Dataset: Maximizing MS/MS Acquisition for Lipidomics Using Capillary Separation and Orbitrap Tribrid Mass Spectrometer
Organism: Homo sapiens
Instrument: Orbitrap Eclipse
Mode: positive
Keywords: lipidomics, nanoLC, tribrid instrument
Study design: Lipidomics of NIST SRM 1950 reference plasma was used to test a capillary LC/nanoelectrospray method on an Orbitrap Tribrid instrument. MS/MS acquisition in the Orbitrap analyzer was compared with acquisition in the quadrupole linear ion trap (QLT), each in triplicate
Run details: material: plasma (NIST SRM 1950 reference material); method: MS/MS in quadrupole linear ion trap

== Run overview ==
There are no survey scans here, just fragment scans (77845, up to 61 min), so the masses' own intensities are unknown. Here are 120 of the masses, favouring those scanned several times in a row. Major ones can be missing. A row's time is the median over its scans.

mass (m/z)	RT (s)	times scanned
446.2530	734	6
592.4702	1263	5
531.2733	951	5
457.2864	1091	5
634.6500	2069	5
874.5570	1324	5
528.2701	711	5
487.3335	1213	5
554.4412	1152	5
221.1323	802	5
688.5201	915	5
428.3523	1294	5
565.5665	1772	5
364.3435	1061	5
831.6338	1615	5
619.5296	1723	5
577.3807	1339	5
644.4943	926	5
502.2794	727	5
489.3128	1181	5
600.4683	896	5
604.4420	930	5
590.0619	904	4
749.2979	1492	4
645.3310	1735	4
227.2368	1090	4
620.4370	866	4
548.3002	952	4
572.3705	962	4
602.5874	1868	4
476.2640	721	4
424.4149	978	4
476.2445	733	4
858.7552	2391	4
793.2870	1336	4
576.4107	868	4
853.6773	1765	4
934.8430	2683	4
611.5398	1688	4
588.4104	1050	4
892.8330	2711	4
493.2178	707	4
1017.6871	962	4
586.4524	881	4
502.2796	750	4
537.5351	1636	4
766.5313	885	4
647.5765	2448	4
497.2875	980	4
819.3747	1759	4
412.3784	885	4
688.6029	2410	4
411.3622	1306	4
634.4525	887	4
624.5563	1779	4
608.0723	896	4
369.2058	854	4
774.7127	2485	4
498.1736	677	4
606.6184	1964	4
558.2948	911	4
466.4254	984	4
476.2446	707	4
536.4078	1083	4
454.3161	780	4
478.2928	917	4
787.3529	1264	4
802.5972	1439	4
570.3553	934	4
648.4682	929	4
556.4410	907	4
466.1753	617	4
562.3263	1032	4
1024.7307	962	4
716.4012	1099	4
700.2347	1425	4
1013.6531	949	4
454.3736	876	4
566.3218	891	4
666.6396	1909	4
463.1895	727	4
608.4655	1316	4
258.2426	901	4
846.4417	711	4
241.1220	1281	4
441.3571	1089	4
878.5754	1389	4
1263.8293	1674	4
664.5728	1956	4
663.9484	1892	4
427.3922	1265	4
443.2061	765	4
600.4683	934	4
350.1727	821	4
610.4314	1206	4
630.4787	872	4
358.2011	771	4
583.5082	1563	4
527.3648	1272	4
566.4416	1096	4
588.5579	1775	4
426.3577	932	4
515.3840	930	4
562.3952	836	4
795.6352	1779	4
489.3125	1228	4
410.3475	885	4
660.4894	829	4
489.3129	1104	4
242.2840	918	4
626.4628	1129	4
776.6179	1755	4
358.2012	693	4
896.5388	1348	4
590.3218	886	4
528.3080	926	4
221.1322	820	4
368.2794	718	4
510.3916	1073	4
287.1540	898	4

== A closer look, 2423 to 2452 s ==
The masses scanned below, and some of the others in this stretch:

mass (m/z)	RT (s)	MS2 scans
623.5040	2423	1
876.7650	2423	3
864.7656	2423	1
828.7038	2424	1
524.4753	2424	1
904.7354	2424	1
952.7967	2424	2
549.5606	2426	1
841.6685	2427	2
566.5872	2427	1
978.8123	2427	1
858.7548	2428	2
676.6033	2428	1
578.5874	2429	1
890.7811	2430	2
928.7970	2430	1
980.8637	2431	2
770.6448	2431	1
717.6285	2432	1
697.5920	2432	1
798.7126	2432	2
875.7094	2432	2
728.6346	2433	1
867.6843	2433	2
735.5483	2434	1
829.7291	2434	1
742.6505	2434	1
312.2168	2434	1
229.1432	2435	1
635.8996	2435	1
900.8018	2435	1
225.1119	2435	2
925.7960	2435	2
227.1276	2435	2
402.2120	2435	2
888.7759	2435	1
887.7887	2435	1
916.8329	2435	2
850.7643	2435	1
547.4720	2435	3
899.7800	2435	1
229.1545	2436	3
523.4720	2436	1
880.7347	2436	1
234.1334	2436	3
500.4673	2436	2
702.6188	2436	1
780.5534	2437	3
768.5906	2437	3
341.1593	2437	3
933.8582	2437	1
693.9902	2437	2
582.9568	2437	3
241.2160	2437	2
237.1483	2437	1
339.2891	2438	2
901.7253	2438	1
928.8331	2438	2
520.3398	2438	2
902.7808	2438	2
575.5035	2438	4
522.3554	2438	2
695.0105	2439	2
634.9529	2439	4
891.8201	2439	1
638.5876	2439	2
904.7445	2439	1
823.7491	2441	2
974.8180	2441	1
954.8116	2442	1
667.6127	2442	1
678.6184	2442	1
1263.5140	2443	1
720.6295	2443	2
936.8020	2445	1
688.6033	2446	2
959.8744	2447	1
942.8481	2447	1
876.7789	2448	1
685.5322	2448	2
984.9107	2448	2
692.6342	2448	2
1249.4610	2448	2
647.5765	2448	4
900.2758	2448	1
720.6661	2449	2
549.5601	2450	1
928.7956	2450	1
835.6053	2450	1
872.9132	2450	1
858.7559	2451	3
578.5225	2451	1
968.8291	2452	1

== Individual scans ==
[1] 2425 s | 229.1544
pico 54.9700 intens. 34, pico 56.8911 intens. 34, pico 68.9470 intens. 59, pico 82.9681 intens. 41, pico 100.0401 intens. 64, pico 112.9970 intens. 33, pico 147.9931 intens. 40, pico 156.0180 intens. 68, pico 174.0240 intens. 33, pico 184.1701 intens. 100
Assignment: Tentative composition C11H21N2O3+. A better scan would help confirm this. Much of the strong signal is not assigned to this ion.

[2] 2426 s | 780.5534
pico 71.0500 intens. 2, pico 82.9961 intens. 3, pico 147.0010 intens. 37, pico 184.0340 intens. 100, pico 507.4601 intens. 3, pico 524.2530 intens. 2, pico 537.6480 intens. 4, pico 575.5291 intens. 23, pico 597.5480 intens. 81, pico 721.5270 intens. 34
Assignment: Probably PC 34:2, C42H80NO8P, as [M+Na]+. This ion alone may not settle the call.

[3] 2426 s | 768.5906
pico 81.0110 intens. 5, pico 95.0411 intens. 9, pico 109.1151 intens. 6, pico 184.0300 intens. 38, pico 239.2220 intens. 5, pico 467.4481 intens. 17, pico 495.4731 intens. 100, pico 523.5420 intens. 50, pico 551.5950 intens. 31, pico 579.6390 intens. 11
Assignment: Tentative composition C44H83NO7P+.

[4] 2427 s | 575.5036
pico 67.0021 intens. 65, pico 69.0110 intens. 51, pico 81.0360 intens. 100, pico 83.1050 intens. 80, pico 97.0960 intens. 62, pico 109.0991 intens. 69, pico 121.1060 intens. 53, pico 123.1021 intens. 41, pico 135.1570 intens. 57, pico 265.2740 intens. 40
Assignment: Tentative composition C37H67O4+.

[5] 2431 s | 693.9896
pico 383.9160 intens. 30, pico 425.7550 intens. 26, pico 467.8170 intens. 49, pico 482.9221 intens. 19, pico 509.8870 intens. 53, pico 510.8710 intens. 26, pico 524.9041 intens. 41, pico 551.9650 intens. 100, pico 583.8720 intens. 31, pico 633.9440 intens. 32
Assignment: Reads as inorganic or metal-containing ion.

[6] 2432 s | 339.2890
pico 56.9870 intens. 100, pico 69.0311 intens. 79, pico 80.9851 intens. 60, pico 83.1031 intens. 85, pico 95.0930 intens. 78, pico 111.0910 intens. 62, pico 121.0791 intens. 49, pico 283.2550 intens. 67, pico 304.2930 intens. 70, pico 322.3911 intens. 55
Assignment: Tentative composition C21H39O3+. May be an in-source fragment. Much of the strong signal is not assigned to this ion.

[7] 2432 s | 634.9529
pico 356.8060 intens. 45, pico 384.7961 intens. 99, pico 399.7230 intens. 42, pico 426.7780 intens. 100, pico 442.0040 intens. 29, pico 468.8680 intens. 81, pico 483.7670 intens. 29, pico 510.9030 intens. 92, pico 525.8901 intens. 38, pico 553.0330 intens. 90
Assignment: Reads as inorganic or metal-containing ion.

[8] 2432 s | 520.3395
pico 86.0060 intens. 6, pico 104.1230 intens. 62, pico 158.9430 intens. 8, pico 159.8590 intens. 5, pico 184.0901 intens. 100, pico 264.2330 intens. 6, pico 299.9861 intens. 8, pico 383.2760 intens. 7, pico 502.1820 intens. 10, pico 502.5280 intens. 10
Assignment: Tentative composition C26H51NO7P+. A better scan would help confirm this.

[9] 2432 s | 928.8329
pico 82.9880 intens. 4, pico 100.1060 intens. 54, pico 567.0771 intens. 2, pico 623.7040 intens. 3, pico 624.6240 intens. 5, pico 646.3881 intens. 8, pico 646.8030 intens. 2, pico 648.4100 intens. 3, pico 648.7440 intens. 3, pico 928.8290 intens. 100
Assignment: Tentative composition C59H110NO6+.

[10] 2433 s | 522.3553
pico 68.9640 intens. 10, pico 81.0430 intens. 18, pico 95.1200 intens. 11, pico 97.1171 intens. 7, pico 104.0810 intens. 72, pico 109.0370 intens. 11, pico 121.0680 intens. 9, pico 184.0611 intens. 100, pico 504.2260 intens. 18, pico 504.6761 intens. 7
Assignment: Tentative composition C26H53NO7P+. A better scan would help confirm this.

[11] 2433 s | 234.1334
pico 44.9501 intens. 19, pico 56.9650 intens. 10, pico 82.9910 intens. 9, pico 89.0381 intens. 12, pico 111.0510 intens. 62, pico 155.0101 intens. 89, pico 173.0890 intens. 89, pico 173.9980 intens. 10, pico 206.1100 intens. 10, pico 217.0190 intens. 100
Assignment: Tentative composition C10H20NO5+. A better scan would help confirm this. Much of the strong signal is not assigned to this ion.

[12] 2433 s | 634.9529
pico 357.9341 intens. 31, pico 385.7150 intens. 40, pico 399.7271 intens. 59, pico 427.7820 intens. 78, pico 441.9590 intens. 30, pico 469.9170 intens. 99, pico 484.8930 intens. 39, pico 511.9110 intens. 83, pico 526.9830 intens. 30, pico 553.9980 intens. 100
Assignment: Reads as inorganic or metal-containing ion.

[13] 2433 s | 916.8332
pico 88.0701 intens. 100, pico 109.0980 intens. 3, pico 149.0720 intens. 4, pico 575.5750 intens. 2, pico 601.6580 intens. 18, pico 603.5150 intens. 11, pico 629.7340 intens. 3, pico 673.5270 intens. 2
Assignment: Tentative composition C58H110NO6+. Much of the strong signal is not assigned to this ion.

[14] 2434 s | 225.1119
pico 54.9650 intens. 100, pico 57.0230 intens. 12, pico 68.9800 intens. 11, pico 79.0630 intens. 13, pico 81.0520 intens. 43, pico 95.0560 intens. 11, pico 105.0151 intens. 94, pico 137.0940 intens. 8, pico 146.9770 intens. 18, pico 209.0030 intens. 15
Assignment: The ion is C12H17O4+. A better scan would help confirm this.

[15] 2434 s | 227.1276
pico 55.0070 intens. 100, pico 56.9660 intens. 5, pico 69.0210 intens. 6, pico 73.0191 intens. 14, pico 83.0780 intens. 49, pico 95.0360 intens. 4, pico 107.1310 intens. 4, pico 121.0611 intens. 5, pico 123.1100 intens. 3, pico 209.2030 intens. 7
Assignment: The ion is C12H19O4+. A better scan would help confirm this. Much of the strong signal is not assigned to this ion.

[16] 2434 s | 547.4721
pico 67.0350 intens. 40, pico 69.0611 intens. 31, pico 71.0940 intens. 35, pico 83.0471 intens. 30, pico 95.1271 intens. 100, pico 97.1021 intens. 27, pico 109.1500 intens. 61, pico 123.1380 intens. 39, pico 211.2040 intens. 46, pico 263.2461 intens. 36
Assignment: Tentative composition C35H63O4+.

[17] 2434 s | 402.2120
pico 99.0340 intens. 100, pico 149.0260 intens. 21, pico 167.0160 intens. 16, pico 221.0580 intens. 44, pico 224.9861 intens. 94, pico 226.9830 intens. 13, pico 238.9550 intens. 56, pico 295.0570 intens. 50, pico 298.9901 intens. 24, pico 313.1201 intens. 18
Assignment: Reads as siloxane background ion. A better scan would help confirm this.

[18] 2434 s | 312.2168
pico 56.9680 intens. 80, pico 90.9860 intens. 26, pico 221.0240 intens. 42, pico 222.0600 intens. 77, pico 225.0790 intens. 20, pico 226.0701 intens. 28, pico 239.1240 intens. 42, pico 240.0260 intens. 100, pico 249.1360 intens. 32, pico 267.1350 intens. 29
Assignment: Tentative composition C17H30NO4+. Much of the strong signal is not assigned to this ion.

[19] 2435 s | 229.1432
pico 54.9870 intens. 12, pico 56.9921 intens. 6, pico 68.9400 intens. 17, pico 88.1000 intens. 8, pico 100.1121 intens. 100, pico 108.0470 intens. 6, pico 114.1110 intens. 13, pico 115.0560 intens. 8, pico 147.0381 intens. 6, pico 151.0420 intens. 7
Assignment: Tentative composition C12H21O4+. This ion alone may not settle the call. Much of the strong signal is not assigned to this ion.

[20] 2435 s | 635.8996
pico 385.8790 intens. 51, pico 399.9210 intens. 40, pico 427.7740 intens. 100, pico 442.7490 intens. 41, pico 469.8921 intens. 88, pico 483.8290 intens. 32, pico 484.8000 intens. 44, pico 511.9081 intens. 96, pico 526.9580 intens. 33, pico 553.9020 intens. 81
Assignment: Reads as inorganic or metal-containing ion.

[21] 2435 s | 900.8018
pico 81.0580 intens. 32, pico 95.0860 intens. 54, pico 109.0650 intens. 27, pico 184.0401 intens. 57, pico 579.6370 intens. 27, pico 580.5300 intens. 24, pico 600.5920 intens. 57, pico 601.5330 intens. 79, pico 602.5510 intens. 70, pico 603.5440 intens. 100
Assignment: The ion is C57H106NO6+.

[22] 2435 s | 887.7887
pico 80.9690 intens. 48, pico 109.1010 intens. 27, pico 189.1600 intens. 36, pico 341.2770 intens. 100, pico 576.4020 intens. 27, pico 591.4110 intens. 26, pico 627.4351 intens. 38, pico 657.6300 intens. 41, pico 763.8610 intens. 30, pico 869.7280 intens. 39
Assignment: Tentative composition C56H104NO6+. What was isolated is the M+1 isotope of that ion.

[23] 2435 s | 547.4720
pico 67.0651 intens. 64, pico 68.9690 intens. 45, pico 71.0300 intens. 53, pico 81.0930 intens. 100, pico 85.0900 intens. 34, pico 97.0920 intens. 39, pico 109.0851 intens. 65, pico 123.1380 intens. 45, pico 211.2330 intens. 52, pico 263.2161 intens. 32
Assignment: The ion is C35H63O4+. A better scan would help confirm this. Much of the strong signal is not assigned to this ion.

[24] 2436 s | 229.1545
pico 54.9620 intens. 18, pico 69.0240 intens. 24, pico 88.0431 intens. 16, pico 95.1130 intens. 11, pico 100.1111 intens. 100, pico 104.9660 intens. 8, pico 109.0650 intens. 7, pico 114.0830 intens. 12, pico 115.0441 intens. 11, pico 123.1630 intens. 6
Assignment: Likely formula C11H20N2O3 ([M+H]+, ion C11H21N2O3+).
Peak assignments: 100.1111 C6H14N+; 109.0650 C7H9O+

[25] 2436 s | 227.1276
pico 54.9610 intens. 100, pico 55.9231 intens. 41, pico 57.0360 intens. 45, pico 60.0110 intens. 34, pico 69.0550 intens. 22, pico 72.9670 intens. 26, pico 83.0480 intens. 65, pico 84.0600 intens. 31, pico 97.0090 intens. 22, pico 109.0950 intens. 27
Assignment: The ion is C12H19O4+. A better scan would help confirm this. Much of the strong signal is not assigned to this ion.

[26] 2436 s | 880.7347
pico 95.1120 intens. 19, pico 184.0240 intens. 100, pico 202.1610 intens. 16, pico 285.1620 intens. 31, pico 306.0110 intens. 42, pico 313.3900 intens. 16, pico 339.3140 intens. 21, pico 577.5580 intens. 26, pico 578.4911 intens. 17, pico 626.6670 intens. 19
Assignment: Tentative composition C54H99NNaO6+. This ion alone may not settle the call.

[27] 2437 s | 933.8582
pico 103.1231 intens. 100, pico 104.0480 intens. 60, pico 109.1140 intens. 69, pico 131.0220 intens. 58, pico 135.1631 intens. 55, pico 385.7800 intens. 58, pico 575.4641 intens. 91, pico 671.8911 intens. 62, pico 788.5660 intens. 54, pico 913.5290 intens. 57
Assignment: Tentative composition C58H113N2O6+. This ion alone may not settle the call. Much of the strong signal is not assigned to this ion.

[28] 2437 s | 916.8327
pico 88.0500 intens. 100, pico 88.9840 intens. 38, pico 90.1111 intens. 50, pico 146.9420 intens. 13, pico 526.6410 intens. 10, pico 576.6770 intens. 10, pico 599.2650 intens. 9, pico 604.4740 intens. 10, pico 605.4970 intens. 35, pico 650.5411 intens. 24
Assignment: Tentative composition C58H110NO6+. Much of the strong signal is not assigned to this ion.

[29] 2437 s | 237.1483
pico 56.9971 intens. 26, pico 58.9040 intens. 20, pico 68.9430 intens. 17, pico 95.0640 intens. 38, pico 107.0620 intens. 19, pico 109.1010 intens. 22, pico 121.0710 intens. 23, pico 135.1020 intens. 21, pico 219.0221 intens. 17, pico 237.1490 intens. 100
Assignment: No confident formula. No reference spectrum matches.

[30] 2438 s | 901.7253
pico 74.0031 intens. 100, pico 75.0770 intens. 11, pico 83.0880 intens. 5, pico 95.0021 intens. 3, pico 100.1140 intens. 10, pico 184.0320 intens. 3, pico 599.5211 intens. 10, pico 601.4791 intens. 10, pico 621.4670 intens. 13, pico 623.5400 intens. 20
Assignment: The ion is C57H98NaO6+. This ion alone may not settle the call. Much of the strong signal is not assigned to this ion.

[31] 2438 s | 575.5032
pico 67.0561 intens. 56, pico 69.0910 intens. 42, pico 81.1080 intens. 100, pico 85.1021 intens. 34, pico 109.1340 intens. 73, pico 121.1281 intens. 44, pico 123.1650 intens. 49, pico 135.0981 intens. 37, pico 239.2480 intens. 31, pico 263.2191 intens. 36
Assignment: The ion is C37H67O4+. A better scan would help confirm this.

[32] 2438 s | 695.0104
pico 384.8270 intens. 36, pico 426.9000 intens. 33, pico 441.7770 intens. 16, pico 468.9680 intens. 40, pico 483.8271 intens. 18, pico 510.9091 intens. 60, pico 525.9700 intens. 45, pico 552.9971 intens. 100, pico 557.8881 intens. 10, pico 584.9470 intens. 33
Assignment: Reads as inorganic or metal-containing ion.

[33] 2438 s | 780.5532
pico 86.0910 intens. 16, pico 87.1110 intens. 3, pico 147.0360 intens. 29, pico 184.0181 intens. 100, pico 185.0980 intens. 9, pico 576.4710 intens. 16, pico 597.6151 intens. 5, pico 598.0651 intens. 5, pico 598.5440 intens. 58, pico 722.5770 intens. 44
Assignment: Tentative composition C44H79NO8P+. Much of the strong signal is not assigned to this ion.

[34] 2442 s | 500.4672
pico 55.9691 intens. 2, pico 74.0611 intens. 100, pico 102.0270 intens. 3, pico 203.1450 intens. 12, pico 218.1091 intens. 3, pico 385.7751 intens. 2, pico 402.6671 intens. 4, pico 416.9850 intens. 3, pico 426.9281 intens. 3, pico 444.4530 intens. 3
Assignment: Tentative composition C30H62NO4+.

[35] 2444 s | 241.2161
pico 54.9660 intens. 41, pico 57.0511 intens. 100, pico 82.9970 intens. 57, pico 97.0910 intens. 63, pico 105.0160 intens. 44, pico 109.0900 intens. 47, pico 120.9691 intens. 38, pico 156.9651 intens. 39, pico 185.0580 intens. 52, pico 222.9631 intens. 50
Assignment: Tentative composition C15H29O2+. Much of the strong signal is not assigned to this ion.

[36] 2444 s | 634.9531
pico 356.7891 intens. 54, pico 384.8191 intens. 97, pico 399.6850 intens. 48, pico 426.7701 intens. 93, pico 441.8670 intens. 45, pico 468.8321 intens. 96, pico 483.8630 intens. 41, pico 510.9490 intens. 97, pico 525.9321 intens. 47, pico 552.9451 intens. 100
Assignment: Reads as inorganic or metal-containing ion.

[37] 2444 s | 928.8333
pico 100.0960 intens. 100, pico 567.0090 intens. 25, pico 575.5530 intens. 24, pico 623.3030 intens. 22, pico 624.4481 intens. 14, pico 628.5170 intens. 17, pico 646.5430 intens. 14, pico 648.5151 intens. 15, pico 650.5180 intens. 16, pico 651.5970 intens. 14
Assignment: Tentative composition C59H110NO6+.

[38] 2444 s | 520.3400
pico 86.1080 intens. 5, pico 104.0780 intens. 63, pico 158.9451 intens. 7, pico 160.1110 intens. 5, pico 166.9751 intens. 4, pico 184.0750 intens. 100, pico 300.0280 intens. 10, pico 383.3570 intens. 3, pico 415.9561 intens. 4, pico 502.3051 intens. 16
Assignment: Tentatively the lipid LPC 18:2 (C26H50NO7P, [M+H]+).
Peak assignments: 160.1110 C11H14N+; 184.0750 C12H10NO+; 502.3051 C26H47O7P+•

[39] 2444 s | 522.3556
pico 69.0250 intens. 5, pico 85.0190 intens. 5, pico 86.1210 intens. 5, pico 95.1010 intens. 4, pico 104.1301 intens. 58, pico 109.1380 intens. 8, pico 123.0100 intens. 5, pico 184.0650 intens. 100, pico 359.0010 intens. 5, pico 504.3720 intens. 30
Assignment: Tentative composition C26H53NO7P+.

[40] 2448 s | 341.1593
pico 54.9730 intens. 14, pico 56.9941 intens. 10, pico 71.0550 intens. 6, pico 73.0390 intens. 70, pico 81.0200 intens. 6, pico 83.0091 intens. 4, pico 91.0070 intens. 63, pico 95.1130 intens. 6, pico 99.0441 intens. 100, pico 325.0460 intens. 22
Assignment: No confident formula. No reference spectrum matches.

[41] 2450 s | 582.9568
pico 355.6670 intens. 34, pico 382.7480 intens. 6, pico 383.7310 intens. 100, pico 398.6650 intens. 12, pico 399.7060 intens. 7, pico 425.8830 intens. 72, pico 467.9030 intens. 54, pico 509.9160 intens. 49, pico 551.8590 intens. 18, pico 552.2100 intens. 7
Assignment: Reads as inorganic or metal-containing ion.

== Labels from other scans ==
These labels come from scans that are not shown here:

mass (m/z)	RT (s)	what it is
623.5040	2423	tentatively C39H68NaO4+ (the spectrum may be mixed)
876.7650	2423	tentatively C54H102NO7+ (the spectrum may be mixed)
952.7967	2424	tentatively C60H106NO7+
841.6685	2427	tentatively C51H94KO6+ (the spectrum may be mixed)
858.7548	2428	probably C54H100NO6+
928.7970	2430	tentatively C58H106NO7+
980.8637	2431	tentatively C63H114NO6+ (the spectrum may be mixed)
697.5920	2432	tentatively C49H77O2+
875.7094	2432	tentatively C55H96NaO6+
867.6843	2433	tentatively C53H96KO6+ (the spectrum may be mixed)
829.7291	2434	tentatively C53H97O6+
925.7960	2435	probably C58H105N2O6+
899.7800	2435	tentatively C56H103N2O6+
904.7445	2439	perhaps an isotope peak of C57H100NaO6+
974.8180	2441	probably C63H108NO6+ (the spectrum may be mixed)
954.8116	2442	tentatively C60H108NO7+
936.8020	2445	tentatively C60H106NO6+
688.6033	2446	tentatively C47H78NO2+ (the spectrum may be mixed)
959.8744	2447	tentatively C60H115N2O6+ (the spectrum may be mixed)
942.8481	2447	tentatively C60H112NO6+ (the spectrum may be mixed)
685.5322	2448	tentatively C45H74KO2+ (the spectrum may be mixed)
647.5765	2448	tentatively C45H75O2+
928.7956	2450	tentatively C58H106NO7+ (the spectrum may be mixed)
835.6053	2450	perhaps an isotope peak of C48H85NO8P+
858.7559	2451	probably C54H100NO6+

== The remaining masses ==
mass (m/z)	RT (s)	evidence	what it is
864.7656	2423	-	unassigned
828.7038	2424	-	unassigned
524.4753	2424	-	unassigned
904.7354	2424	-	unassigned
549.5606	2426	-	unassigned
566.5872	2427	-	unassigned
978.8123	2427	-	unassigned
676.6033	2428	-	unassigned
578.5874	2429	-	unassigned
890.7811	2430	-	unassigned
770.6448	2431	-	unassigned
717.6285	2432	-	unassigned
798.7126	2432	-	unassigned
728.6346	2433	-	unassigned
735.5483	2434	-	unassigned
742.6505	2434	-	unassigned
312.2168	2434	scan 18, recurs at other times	tentatively C17H30NO4+ (the spectrum may be mixed) (perhaps background, or a peak's tail)
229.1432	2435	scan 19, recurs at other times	tentatively C12H21O4+ (the spectrum may be mixed) (perhaps background, or a peak's tail)
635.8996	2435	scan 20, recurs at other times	probably an inorganic or metal-containing ion (perhaps background, or a peak's tail)
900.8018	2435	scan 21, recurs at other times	probably C57H106NO6+ (perhaps background, or a peak's tail)
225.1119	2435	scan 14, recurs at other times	probably C12H17O4+ (perhaps background, or a peak's tail)
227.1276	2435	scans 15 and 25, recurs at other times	probably C12H19O4+ (the spectrum may be mixed) (perhaps background, or a peak's tail)
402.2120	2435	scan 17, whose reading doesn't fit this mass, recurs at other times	unassigned (perhaps background, or a peak's tail)
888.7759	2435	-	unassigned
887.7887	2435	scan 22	perhaps an isotope peak of C56H104NO6+
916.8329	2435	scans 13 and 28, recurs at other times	tentatively C58H110NO6+ (the spectrum may be mixed) (perhaps background, or a peak's tail)
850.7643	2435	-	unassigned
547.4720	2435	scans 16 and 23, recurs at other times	tentatively C35H63O4+ (perhaps background, or a peak's tail)
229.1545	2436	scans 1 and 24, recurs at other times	probably C11H20N2O3 [M+H]+ (perhaps background, or a peak's tail)
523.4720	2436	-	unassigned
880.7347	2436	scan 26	tentatively C54H99NNaO6+
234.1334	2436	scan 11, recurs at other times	tentatively C10H20NO5+ (the spectrum may be mixed) (perhaps background, or a peak's tail)
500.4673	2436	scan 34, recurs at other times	tentatively C30H62NO4+ (perhaps background, or a peak's tail)
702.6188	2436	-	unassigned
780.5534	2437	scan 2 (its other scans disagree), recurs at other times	likely PC 34:2, C42H80NO8P [M+Na]+ (perhaps background, or a peak's tail)
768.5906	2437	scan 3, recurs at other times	tentatively C44H83NO7P+ (perhaps background, or a peak's tail)
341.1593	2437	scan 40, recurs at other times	unassigned (perhaps background, or a peak's tail)
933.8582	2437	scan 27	tentatively C58H113N2O6+ (the spectrum may be mixed)
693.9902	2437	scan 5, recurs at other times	probably an inorganic or metal-containing ion (perhaps background, or a peak's tail)
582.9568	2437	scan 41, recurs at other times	probably an inorganic or metal-containing ion (perhaps background, or a peak's tail)
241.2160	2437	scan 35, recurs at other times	tentatively C15H29O2+ (the spectrum may be mixed) (perhaps background, or a peak's tail)
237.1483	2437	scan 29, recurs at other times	unassigned (perhaps background, or a peak's tail)
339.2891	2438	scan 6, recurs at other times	tentatively C21H39O3+ (the spectrum may be mixed) (perhaps background, or a peak's tail)
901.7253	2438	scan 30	probably C57H98NaO6+ (the spectrum may be mixed)
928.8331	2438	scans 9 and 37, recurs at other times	tentatively C59H110NO6+ (perhaps background, or a peak's tail)
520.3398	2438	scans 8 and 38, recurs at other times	tentatively LPC 18:2, C26H50NO7P [M+H]+ (perhaps background, or a peak's tail)
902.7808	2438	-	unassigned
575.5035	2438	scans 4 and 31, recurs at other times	tentatively C37H67O4+ (perhaps background, or a peak's tail)
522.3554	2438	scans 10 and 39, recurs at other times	tentatively C26H53NO7P+ (perhaps background, or a peak's tail)
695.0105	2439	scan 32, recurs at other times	probably an inorganic or metal-containing ion (perhaps background, or a peak's tail)
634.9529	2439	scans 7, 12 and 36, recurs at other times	probably an inorganic or metal-containing ion (perhaps background, or a peak's tail)
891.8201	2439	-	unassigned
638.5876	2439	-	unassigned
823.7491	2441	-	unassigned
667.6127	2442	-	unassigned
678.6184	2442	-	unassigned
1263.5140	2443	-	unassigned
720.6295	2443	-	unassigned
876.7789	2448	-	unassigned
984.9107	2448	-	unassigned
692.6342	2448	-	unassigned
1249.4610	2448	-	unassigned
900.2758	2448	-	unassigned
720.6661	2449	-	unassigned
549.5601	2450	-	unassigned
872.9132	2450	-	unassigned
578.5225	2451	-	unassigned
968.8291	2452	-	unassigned